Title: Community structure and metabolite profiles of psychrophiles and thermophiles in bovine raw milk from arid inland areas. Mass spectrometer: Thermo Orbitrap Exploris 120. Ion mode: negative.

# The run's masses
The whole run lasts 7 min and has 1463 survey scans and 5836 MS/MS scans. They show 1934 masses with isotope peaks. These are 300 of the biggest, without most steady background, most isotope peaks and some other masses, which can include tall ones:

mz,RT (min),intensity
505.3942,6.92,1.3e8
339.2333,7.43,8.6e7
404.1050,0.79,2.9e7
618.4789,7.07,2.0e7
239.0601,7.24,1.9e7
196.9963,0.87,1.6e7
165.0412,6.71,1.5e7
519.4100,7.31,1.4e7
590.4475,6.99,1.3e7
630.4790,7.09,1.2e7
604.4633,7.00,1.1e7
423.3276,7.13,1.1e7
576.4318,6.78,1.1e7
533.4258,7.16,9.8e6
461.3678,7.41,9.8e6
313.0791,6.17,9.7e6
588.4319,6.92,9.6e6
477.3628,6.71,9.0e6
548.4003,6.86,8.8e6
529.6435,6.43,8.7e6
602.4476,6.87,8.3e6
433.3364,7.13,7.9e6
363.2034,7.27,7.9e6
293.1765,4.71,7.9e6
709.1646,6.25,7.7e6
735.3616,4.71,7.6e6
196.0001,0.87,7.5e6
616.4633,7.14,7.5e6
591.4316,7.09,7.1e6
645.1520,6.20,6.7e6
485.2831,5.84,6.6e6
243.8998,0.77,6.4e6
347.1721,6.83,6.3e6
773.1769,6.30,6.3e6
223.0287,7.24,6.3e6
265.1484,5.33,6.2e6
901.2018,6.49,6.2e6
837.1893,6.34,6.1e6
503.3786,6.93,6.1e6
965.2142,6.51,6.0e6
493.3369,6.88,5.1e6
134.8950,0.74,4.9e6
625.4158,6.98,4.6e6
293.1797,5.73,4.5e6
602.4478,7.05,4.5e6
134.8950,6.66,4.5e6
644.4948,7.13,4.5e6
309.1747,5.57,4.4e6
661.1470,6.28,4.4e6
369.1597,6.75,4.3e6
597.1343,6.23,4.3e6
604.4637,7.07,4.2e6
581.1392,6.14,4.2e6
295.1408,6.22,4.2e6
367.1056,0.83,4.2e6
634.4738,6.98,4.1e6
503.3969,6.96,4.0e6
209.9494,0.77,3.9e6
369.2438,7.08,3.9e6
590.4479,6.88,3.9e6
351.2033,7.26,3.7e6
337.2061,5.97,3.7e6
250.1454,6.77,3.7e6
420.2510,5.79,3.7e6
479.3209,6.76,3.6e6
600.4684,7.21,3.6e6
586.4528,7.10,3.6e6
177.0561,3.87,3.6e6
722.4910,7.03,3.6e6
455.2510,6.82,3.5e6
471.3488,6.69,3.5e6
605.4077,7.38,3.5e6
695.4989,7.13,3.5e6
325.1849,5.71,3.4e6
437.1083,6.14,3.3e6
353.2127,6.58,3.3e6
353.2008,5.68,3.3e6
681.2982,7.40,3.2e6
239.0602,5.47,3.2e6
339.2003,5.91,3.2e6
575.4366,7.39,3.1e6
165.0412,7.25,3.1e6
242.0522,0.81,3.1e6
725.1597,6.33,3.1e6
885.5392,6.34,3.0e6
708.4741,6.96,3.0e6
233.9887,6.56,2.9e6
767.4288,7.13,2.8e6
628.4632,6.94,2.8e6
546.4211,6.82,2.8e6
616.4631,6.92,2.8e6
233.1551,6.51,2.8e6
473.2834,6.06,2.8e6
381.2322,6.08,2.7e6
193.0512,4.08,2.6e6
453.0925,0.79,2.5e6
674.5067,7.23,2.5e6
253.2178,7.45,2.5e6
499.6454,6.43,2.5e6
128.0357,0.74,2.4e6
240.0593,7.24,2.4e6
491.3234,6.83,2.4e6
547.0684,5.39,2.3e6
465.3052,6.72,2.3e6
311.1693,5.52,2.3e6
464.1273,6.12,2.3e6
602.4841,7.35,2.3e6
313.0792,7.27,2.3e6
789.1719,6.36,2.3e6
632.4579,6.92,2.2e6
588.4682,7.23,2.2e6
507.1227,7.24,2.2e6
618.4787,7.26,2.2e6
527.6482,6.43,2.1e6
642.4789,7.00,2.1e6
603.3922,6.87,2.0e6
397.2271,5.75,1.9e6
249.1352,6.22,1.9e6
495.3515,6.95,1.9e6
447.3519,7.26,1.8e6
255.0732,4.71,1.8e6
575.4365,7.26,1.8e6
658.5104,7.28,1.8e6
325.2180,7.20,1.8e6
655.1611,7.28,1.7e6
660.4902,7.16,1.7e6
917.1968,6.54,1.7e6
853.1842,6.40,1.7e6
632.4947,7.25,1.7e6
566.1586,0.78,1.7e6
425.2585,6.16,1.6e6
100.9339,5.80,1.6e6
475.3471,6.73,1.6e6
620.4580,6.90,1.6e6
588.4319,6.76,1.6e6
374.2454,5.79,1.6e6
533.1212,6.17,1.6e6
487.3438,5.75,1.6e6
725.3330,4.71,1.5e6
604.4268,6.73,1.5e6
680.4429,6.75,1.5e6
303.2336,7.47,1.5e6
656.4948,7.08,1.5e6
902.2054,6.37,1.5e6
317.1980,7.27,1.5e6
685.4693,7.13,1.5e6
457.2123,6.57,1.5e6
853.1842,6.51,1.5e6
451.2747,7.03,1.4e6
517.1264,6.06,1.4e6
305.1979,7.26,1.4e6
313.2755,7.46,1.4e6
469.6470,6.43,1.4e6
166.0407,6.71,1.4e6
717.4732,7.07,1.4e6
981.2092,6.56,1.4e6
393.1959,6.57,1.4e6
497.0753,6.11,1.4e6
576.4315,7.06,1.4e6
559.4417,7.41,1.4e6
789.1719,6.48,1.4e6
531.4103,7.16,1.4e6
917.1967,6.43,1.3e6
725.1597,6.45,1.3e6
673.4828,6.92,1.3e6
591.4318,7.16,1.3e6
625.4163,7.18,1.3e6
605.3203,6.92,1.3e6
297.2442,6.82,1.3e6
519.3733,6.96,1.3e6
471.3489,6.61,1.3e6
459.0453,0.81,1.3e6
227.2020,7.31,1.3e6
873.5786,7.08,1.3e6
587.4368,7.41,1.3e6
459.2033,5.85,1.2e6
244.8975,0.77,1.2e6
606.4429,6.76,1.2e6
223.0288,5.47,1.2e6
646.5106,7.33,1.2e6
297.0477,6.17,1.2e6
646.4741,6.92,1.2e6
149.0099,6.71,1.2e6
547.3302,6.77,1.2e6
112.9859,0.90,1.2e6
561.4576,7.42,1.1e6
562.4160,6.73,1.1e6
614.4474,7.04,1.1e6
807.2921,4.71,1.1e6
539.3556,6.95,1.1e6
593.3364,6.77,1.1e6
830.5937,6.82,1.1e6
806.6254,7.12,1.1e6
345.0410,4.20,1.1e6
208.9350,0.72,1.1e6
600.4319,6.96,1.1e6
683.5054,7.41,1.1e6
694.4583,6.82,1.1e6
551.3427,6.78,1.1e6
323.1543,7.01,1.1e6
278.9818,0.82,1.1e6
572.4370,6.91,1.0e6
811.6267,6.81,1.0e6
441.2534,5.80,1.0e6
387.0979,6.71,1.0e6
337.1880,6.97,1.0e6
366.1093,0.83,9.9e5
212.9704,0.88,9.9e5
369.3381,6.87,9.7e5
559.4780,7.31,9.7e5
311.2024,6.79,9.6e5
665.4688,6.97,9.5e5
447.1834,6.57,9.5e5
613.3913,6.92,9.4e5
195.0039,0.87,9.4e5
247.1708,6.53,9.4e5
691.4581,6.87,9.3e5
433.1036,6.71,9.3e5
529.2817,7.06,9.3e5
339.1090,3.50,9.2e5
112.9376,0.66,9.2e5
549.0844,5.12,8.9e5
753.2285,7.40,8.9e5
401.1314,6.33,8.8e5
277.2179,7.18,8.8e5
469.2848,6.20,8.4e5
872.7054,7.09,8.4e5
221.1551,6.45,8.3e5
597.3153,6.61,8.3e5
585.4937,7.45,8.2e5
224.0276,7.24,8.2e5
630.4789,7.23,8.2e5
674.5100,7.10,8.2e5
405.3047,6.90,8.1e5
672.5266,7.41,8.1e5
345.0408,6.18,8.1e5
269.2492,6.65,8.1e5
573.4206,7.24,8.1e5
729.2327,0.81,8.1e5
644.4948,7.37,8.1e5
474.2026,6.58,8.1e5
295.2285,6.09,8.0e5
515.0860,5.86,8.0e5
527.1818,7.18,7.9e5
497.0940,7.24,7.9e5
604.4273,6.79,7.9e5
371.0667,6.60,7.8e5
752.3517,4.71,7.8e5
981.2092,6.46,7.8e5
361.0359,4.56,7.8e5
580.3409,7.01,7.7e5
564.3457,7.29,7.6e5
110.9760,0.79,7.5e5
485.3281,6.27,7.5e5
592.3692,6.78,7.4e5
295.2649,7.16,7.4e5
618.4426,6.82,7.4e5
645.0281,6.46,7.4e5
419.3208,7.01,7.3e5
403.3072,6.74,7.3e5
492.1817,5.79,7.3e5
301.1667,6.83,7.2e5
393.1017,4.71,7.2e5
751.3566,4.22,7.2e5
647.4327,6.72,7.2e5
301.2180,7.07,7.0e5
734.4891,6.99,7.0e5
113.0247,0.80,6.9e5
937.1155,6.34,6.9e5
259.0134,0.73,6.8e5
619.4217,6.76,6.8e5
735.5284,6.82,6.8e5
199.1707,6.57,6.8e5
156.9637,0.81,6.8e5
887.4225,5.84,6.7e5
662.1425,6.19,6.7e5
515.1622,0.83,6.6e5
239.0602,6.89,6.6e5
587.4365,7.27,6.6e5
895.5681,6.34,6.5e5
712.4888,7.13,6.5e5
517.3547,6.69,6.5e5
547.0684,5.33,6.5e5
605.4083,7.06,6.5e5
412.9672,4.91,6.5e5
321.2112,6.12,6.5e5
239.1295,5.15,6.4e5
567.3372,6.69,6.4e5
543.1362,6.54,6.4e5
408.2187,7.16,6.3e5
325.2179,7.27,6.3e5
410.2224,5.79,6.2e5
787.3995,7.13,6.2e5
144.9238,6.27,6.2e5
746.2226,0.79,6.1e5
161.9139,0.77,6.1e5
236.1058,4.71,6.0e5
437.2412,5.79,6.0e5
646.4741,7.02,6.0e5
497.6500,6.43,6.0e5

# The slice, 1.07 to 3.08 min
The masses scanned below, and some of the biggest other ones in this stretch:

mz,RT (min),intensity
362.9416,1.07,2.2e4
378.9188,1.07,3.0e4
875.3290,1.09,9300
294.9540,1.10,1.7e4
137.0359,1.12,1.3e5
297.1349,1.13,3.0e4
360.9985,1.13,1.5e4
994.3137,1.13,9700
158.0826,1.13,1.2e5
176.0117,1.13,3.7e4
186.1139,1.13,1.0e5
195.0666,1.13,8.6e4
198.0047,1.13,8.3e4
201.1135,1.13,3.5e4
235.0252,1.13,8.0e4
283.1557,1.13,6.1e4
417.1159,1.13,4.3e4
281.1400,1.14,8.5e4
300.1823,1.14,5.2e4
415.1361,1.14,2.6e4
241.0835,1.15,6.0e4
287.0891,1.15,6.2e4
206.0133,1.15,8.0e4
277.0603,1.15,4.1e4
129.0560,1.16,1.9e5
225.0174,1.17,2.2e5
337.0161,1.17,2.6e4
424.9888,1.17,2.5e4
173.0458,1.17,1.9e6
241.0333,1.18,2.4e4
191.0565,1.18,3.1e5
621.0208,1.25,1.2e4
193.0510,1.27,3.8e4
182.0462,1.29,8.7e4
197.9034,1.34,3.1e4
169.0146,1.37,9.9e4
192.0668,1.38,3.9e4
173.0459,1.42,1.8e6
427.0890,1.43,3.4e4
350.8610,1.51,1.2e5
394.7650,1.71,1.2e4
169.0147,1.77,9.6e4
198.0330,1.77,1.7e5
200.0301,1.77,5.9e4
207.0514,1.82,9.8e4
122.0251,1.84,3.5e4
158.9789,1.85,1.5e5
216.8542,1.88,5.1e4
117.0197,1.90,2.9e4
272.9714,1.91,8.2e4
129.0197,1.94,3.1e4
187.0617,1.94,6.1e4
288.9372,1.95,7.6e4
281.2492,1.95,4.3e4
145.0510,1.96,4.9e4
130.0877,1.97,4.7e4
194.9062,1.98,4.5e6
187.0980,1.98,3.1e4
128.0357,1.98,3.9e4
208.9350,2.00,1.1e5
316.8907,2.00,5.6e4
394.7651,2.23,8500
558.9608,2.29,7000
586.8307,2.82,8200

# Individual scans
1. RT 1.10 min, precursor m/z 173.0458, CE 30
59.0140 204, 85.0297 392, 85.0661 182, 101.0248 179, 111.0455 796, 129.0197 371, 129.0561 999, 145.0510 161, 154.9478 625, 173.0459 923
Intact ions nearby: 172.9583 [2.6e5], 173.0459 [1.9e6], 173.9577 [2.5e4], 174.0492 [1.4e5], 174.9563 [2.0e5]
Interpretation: Ion C7H9O5-, likely [M-H]- of C7H10O5; structure open. (p = 0.99).
Peak formulas, by exact mass: 59.0140 = C2H3O2- | 85.0297 = C4H5O2- loss of C3H4O3 | 85.0661 = C5H9O- loss of C2O4 | 101.0248 = C4H5O3- loss of C3H4O2 | 111.0455 = C6H7O2- loss of CH2O3 | 129.0197 = C5H5O4- loss of C2H4O | 129.0561 = C6H9O3- loss of CO2 | 145.0510 = C6H9O4- loss of CO | 173.0459 = precursor
Possible structures for C7H10O5 [M-H]- (probability): 0.30 2-Oxoheptanedioic acid, O=C(O)CCCCC(=O)C(=O)O | 0.05 C=C(C(=O)O)C(O)CCC(=O)O (in silico) | 0.04 2-(2-oxoethyl)pentanedioic acid, O=CCC(CCC(=O)O)C(=O)O | 0.03 O=C(O)CCC1OC(=O)CC1O (in silico) | 0.58 not listed

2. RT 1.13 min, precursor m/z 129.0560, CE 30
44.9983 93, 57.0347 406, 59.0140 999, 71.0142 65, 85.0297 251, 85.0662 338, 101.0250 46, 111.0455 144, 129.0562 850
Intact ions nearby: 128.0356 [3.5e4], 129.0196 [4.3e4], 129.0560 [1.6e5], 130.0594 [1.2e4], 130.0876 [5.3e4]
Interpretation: The ion is C6H9O3-. (p = 1.00).
Peak formulas, by exact mass: 44.9983 = CHO2- loss of C5H8O | 57.0347 = C3H5O- loss of C3H4O2 | 59.0140 = C2H3O2- loss of C4H6O | 71.0142 = C3H3O2- loss of C3H6O | 85.0297 = C4H5O2- loss of C2H4O | 85.0662 = C5H9O- loss of CO2 | 101.0250 = C4H5O3- loss of C2H4 | 111.0455 = C6H7O2- loss of H2O | 129.0562 = precursor

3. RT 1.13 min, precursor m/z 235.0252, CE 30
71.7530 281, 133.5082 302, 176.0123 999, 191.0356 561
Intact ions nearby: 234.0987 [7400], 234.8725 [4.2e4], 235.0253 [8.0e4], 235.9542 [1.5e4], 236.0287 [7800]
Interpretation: Ion C11H7O6-, likely [M-H]- of C11H8O6; structure open. (p = 0.87).
Peak formulas, by exact mass: 191.0356 = C10H7O4- loss of CO2
Possible structures for C11H8O6 [M-H]- (probability): 0.08 7-hydroxy-6-methoxy-2-oxochromene-3-carboxylic acid, COc1cc2cc(C(=O)O)c(=O)oc2cc1O | 0.07 6-Methoxy-8-hydroxyisocoumarin-3-carboxylic acid, COc1cc(O)c2c(=O)oc(C(=O)O)cc2c1 | 0.03 5-hydroxy-7-methoxy-4-oxochromene-2-carboxylic acid, COc1cc(O)c2c(=O)cc(C(=O)O)oc2c1 | 0.82 not listed

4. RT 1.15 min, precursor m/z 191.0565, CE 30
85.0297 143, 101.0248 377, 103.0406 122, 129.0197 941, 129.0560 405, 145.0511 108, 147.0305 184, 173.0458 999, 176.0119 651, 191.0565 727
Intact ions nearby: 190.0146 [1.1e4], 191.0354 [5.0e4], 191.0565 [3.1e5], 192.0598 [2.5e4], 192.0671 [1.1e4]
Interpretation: The ion is C7H11O6-. (p = 1.00).
Peak formulas, by exact mass: 85.0297 = C4H5O2- | 101.0248 = C4H5O3- loss of C3H6O3 | 103.0406 = C4H7O3- loss of C3H4O3 | 129.0197 = C5H5O4- loss of C2H6O2 | 129.0560 = C6H9O3- loss of CH2O3 | 145.0511 = C6H9O4- loss of CH2O2 | 147.0305 = C5H7O5- loss of C2H4O | 173.0458 = C7H9O5- loss of H2O | 191.0565 = precursor

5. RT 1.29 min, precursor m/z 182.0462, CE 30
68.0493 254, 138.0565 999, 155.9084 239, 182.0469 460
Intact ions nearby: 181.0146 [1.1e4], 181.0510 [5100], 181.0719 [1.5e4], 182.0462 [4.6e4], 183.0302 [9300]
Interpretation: Ion C8H8NO4-, likely [M-H]- of C8H9NO4; structure open. (p = 0.95).
Peak formulas, by exact mass: 138.0565 = C7H8NO2- loss of CO2 | 182.0469 = precursor

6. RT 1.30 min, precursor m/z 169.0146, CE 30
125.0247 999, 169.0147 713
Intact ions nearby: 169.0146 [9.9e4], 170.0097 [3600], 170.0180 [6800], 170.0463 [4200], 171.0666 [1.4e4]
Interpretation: Ion C7H5O5-, likely [M-H]- of C7H6O5; structure open. (p = 0.99).
Peak formulas, by exact mass: 125.0247 = C6H5O3- loss of CO2 | 169.0147 = precursor

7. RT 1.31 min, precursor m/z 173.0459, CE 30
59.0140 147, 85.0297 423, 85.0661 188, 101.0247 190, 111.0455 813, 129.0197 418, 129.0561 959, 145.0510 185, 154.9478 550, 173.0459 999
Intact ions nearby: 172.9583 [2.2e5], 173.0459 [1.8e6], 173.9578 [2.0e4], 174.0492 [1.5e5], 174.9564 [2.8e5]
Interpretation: Ion C7H9O5-, likely [M-H]- of C7H10O5; structure open. (p = 0.99).
Peak formulas, by exact mass: 59.0140 = C2H3O2- | 85.0297 = C4H5O2- loss of C3H4O3 | 85.0661 = C5H9O- loss of C2O4 | 101.0247 = C4H5O3- loss of C3H4O2 | 111.0455 = C6H7O2- loss of CH2O3 | 129.0197 = C5H5O4- loss of C2H4O | 129.0561 = C6H9O3- loss of CO2 | 145.0510 = C6H9O4- loss of CO | 173.0459 = precursor
Possible structures for C7H10O5 [M-H]- (probability): 0.30 2-Oxoheptanedioic acid, O=C(O)CCCCC(=O)C(=O)O | 0.05 C=C(C(=O)O)C(O)CCC(=O)O (in silico) | 0.04 2-(2-oxoethyl)pentanedioic acid, O=CCC(CCC(=O)O)C(=O)O | 0.03 O=C(O)CCC1OC(=O)CC1O (in silico) | 0.58 not listed

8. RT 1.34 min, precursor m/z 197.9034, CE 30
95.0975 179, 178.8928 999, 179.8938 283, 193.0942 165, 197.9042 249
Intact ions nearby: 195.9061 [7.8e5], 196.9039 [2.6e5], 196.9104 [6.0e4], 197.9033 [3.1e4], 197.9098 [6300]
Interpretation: Reads as inorganic or metal-containing ion. (p = 0.65)

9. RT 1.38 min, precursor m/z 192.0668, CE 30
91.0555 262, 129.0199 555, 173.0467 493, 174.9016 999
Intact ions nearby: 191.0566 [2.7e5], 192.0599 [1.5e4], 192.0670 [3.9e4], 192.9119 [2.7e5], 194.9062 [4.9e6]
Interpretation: Ion C10H10NO3-, likely [M-H]- of C10H11NO3; structure open. Some main peaks are unassigned, so the spectrum may be mixed.

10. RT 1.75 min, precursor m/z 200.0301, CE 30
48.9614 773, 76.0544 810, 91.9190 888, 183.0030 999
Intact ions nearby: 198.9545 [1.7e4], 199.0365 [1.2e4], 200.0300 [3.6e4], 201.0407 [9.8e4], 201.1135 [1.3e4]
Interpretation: Ion formula probably C9H9ClNO2-. What was isolated is the M+2 isotope of that ion.

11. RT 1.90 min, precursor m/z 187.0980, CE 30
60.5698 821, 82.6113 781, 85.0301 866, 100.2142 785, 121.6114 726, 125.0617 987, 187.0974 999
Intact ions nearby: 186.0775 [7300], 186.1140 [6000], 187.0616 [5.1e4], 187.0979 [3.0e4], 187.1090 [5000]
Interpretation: Ion C9H15O4-, likely [M-H]- of C9H16O4; structure open. Some main peaks are unassigned, so the spectrum may be mixed. The spectrum may be mixed.

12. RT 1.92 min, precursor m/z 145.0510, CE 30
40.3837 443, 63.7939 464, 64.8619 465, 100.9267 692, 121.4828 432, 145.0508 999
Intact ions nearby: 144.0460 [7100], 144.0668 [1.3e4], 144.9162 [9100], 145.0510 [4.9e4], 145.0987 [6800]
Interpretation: The ion is C6H9O4-. This scan alone may not settle the call. Some main peaks are unassigned, so the spectrum may be mixed.

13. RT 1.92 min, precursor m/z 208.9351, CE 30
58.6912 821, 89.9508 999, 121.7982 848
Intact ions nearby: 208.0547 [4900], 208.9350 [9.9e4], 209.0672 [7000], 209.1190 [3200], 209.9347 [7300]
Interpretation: Ion formula probably C5H3Cl2N2OS-. This scan alone may not settle the call. Some main peaks are unassigned, so the spectrum may be mixed.

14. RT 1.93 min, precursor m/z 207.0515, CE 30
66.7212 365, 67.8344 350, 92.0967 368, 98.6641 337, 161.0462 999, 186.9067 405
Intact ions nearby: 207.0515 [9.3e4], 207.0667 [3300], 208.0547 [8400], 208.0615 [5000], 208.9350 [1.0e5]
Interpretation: The ion is C7H11O7-. Some main peaks are unassigned, so the spectrum may be mixed.

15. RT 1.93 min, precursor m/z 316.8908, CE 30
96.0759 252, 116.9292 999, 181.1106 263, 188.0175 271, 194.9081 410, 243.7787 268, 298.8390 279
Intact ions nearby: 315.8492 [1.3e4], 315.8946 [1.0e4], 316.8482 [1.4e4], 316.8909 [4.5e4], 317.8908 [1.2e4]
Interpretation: Reads as inorganic or metal-containing ion. (p = 0.65)

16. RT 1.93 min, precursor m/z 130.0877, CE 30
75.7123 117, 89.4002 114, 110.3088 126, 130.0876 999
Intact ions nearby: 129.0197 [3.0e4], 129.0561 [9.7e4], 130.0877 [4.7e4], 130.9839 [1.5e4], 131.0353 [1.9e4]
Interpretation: The ion is C6H12NO2-. This scan alone may not settle the call.

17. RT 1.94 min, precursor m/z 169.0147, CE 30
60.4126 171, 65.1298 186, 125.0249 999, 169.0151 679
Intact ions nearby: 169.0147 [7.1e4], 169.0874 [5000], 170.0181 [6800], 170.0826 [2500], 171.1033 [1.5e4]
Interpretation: The ion is C7H5O5-. This scan alone may not settle the call. (p = 0.98).
Peak formulas, by exact mass: 125.0249 = C6H5O3- loss of CO2 | 169.0151 = precursor

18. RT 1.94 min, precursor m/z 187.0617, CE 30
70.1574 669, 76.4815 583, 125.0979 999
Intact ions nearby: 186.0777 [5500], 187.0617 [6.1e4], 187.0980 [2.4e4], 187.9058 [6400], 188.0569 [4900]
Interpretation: The ion is C8H11O5-. This scan alone may not settle the call. Some main peaks are unassigned, so the spectrum may be mixed.

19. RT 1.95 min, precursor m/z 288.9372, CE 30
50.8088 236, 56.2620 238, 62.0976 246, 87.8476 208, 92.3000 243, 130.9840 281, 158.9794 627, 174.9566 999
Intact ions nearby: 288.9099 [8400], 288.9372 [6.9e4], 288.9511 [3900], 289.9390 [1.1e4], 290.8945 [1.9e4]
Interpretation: Reads as inorganic or metal-containing ion. (p = 0.80)

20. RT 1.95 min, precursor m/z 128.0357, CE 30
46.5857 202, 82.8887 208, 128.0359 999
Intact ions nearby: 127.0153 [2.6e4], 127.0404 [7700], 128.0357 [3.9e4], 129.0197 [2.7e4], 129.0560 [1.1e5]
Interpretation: The ion is C5H6NO3-. This scan alone may not settle the call.

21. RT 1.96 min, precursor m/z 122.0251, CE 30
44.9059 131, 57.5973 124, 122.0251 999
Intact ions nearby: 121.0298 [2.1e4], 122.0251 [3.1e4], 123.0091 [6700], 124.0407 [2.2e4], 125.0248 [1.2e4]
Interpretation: Ion formula probably C6H4NO2-. This scan alone may not settle the call.

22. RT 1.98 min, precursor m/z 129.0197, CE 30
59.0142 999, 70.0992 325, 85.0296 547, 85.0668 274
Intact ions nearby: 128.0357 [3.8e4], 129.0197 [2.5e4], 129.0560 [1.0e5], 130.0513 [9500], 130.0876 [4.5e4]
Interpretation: Ion C5H5O4-, likely [M-H]- of C5H6O4; structure open. (p = 0.88) The spectrum may be mixed.
Peak formulas, by exact mass: 59.0142 = C2H3O2- loss of C3H2O2 | 85.0296 = C4H5O2- loss of CO2
Possible structures for C5H6O4 [M-H]- (probability): 0.07 4-hydroxyoxane-2,6-dione, O=C1CC(O)CC(=O)O1 (in silico) | 0.03 2-oxoethyl 2-hydroxyprop-2-enoate, C=C(O)C(=O)OCC=O | 0.90 not listed

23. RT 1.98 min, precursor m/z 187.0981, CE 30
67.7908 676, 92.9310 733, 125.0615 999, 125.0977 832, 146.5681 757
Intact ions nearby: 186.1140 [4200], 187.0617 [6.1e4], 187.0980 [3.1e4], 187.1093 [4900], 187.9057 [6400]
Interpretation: Ion C9H15O4-, likely [M-H]- of C9H16O4; structure open. Some main peaks are unassigned, so the spectrum may be mixed. The spectrum may be mixed.

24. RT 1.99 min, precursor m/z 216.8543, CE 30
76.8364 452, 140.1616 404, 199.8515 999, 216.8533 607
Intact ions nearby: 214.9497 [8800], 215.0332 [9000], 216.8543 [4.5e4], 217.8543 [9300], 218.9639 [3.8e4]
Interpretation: Reads as inorganic or metal-containing ion. This scan alone may not settle the call. (p = 0.78)

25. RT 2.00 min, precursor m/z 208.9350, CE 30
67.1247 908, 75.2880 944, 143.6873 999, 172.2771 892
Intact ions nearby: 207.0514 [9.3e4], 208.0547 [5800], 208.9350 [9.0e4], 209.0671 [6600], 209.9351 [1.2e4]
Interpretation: Ion formula probably C5H3Cl2N2OS-. This scan alone may not settle the call. Some main peaks are unassigned, so the spectrum may be mixed.

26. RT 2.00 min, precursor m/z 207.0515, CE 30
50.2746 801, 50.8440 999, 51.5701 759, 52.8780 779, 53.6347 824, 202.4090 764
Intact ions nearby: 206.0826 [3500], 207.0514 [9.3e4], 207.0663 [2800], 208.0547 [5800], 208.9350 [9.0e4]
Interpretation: The ion is C7H11O7-. This scan alone may not settle the call. Some main peaks are unassigned, so the spectrum may be mixed.

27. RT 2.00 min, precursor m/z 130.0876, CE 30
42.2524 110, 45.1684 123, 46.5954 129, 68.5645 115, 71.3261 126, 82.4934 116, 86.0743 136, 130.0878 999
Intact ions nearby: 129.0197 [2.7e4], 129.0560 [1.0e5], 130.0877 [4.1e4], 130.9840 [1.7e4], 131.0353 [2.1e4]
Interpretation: The ion is C6H12NO2-. This scan alone may not settle the call.

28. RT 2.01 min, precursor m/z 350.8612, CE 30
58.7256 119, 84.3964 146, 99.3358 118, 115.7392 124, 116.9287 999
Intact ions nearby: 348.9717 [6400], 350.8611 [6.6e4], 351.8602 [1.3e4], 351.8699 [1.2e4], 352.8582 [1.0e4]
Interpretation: Reads as inorganic or metal-containing ion. This scan alone may not settle the call. (p = 0.78)

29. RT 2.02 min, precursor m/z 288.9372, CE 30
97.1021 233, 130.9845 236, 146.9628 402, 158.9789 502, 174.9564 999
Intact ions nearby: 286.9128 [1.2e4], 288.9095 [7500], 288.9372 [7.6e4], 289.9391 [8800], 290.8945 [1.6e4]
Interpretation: Reads as inorganic or metal-containing ion. (p = 0.65)

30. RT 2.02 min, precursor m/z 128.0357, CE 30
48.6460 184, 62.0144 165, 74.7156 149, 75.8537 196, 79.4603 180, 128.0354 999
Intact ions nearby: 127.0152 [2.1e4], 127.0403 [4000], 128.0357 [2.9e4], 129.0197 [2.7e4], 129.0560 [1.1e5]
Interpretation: The ion is C5H6NO3-. This scan alone may not settle the call.

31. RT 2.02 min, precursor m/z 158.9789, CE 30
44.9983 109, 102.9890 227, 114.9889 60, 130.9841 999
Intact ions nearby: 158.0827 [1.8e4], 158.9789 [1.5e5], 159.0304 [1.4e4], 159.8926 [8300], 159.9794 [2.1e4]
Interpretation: Likely magnesium adduct ion: MgC3H3O6-. (p = 0.86)

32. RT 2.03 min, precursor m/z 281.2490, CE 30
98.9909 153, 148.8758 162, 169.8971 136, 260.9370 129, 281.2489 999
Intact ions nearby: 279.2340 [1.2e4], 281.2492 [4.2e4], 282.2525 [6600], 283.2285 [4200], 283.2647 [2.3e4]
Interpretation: Ion formula probably C18H33O2-.

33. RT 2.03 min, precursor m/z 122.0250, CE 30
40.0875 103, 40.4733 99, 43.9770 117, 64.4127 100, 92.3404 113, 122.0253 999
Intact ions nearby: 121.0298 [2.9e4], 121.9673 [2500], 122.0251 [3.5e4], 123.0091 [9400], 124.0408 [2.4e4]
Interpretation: The ion is C6H4NO2-. This scan alone may not settle the call.

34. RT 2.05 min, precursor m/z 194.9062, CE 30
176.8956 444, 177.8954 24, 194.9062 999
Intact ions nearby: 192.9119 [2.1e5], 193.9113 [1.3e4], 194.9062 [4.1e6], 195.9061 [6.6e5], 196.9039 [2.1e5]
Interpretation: Reads as inorganic or metal-containing ion. (p = 0.80)

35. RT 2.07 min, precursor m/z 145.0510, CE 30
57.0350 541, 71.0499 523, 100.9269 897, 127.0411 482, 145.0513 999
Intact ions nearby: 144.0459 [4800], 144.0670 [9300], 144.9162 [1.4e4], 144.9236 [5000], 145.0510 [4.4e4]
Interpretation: The ion is C6H9O4-. (p = 0.99).
Peak formulas, by exact mass: 57.0350 = C3H5O- loss of C3H4O3 | 71.0499 = C4H7O- loss of C2H2O3 | 127.0411 = C6H7O3- loss of H2O | 145.0513 = precursor

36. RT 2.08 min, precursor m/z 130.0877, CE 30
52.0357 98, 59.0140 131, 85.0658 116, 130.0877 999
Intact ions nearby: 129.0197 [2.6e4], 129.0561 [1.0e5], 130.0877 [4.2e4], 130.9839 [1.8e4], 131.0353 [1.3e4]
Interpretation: Ion C6H12NO2-, likely [M-H]- of C6H13NO2; structure open. (p = 0.86).
Peak formulas, by exact mass: 59.0140 = C2H3O2- loss of C4H9N | 85.0658 = C5H9O- loss of CH3NO | 130.0877 = precursor
Possible structures for C6H13NO2 [M-H]- (probability): 0.15 3-[(hydroxyamino)methyl]pentan-2-one, CCC(CNO)C(C)=O | 0.06 2-hydroxy-3-methylpentanamide, CCC(C)C(O)C(N)=O | 0.03 beta-Homovaline, CC(C)C(N)CC(=O)O | 0.76 not listed

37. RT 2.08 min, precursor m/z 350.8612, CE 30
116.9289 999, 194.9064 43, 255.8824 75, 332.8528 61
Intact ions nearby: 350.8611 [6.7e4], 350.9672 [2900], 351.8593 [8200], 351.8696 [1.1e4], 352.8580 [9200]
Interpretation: Reads as inorganic or metal-containing ion. (p = 0.80)

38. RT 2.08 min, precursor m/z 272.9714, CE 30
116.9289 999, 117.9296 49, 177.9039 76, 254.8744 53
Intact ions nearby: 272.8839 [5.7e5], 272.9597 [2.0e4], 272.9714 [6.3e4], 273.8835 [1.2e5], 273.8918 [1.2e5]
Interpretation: Reads as inorganic or metal-containing ion. (p = 0.80) The spectrum may be mixed.

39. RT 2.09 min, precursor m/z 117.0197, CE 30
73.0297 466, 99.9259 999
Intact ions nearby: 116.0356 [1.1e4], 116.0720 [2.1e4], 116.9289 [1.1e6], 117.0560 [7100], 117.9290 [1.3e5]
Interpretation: Ion C4H5O4-, likely [M-H]- of C4H6O4; structure open. The spectrum may be mixed.

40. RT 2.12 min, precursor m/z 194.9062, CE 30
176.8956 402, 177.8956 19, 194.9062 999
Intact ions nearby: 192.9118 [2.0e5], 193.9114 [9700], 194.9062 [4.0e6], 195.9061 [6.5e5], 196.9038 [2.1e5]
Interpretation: Reads as inorganic or metal-containing ion. (p = 0.80)

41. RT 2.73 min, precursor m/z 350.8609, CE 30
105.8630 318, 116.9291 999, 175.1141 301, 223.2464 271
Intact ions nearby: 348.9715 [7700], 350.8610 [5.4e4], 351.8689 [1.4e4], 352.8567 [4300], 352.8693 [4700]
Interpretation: Reads as inorganic or metal-containing ion. This scan alone may not settle the call. (p = 0.78)

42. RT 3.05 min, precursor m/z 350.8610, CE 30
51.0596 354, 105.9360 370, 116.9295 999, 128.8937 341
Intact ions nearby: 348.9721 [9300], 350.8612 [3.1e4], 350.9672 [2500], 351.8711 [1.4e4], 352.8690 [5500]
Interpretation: Reads as inorganic or metal-containing ion. (p = 0.65)

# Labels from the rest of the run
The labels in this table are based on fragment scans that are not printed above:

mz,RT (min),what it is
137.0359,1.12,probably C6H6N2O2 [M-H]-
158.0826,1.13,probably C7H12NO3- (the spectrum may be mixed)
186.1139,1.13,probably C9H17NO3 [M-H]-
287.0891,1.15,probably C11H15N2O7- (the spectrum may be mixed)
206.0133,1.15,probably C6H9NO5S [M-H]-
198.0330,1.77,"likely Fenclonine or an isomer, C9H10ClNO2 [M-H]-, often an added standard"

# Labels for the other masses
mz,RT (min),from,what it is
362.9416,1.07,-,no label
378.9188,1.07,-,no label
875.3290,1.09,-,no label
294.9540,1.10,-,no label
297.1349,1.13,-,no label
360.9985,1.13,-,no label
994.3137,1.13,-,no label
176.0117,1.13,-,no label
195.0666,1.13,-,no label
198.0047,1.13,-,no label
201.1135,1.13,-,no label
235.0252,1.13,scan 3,probably C11H8O6 [M-H]-
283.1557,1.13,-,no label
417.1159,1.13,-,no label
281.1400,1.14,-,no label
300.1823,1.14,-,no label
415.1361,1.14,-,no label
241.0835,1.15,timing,probably [M-H]- of the molecule that gives 287.0891 (C10H14N2O5)
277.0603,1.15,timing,probably [M+Cl]- of the molecule that gives 287.0891 (C10H14N2O5)
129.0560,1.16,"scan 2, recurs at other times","C6H9O3- (perhaps background, or a peak's tail)"
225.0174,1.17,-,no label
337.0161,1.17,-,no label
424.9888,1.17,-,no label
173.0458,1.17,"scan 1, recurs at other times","probably C7H10O5 [M-H]- (perhaps background, or a peak's tail)"
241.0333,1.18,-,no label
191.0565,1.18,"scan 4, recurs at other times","C7H11O6- (perhaps background, or a peak's tail)"
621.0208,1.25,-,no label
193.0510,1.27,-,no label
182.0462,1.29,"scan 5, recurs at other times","probably C8H9NO4 [M-H]- (perhaps background, or a peak's tail)"
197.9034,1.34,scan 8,probably an inorganic or metal-containing ion
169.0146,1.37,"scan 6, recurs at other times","probably C7H6O5 [M-H]- (perhaps background, or a peak's tail)"
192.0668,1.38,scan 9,probably C10H11NO3 [M-H]- (the spectrum may be mixed)
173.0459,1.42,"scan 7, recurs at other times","probably C7H10O5 [M-H]- (perhaps background, or a peak's tail)"
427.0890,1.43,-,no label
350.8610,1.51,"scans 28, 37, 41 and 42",probably an inorganic or metal-containing ion
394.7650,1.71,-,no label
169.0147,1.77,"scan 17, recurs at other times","probably C7H5O5- (perhaps background, or a peak's tail)"
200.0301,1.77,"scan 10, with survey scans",probably an isotope peak of 198.0330
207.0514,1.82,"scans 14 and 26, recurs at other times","probably C7H11O7- (the spectrum may be mixed) (perhaps background, or a peak's tail)"
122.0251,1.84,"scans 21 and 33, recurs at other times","tentatively C6H4NO2- (perhaps background, or a peak's tail)"
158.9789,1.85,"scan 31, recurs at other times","probably a magnesium adduct ion (perhaps background, or a peak's tail)"
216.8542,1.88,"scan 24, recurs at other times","probably an inorganic or metal-containing ion (perhaps background, or a peak's tail)"
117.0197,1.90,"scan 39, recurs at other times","probably C4H6O4 [M-H]- (the spectrum may be mixed) (perhaps background, or a peak's tail)"
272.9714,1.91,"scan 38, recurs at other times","probably an inorganic or metal-containing ion (perhaps background, or a peak's tail)"
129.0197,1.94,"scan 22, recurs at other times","probably C5H6O4 [M-H]- (the spectrum may be mixed) (perhaps background, or a peak's tail)"
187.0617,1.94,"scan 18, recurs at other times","probably C8H11O5- (the spectrum may be mixed) (perhaps background, or a peak's tail)"
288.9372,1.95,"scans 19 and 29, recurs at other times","probably an inorganic or metal-containing ion (perhaps background, or a peak's tail)"
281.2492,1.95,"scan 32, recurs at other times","tentatively C18H33O2- (perhaps background, or a peak's tail)"
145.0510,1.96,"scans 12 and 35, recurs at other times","probably C6H9O4- (the spectrum may be mixed) (perhaps background, or a peak's tail)"
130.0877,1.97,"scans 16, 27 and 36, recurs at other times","probably C6H13NO2 [M-H]- (perhaps background, or a peak's tail)"
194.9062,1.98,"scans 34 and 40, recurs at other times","probably an inorganic or metal-containing ion (perhaps background, or a peak's tail)"
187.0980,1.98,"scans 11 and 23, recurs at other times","probably C9H16O4 [M-H]- (the spectrum may be mixed) (perhaps background, or a peak's tail)"
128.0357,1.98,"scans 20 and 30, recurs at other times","probably C5H6NO3- (perhaps background, or a peak's tail)"
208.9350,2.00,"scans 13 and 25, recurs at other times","tentatively C5H3Cl2N2OS- (the spectrum may be mixed) (perhaps background, or a peak's tail)"
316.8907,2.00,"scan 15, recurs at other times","probably an inorganic or metal-containing ion (perhaps background, or a peak's tail)"
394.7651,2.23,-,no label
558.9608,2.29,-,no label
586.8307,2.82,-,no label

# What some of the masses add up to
- At 1.15 min, 3 masses probably come from one molecule, C10H14N2O5: 287.0891 [M+HCOO]-, 241.0835 [M-H]- and 277.0603 [M+Cl]-.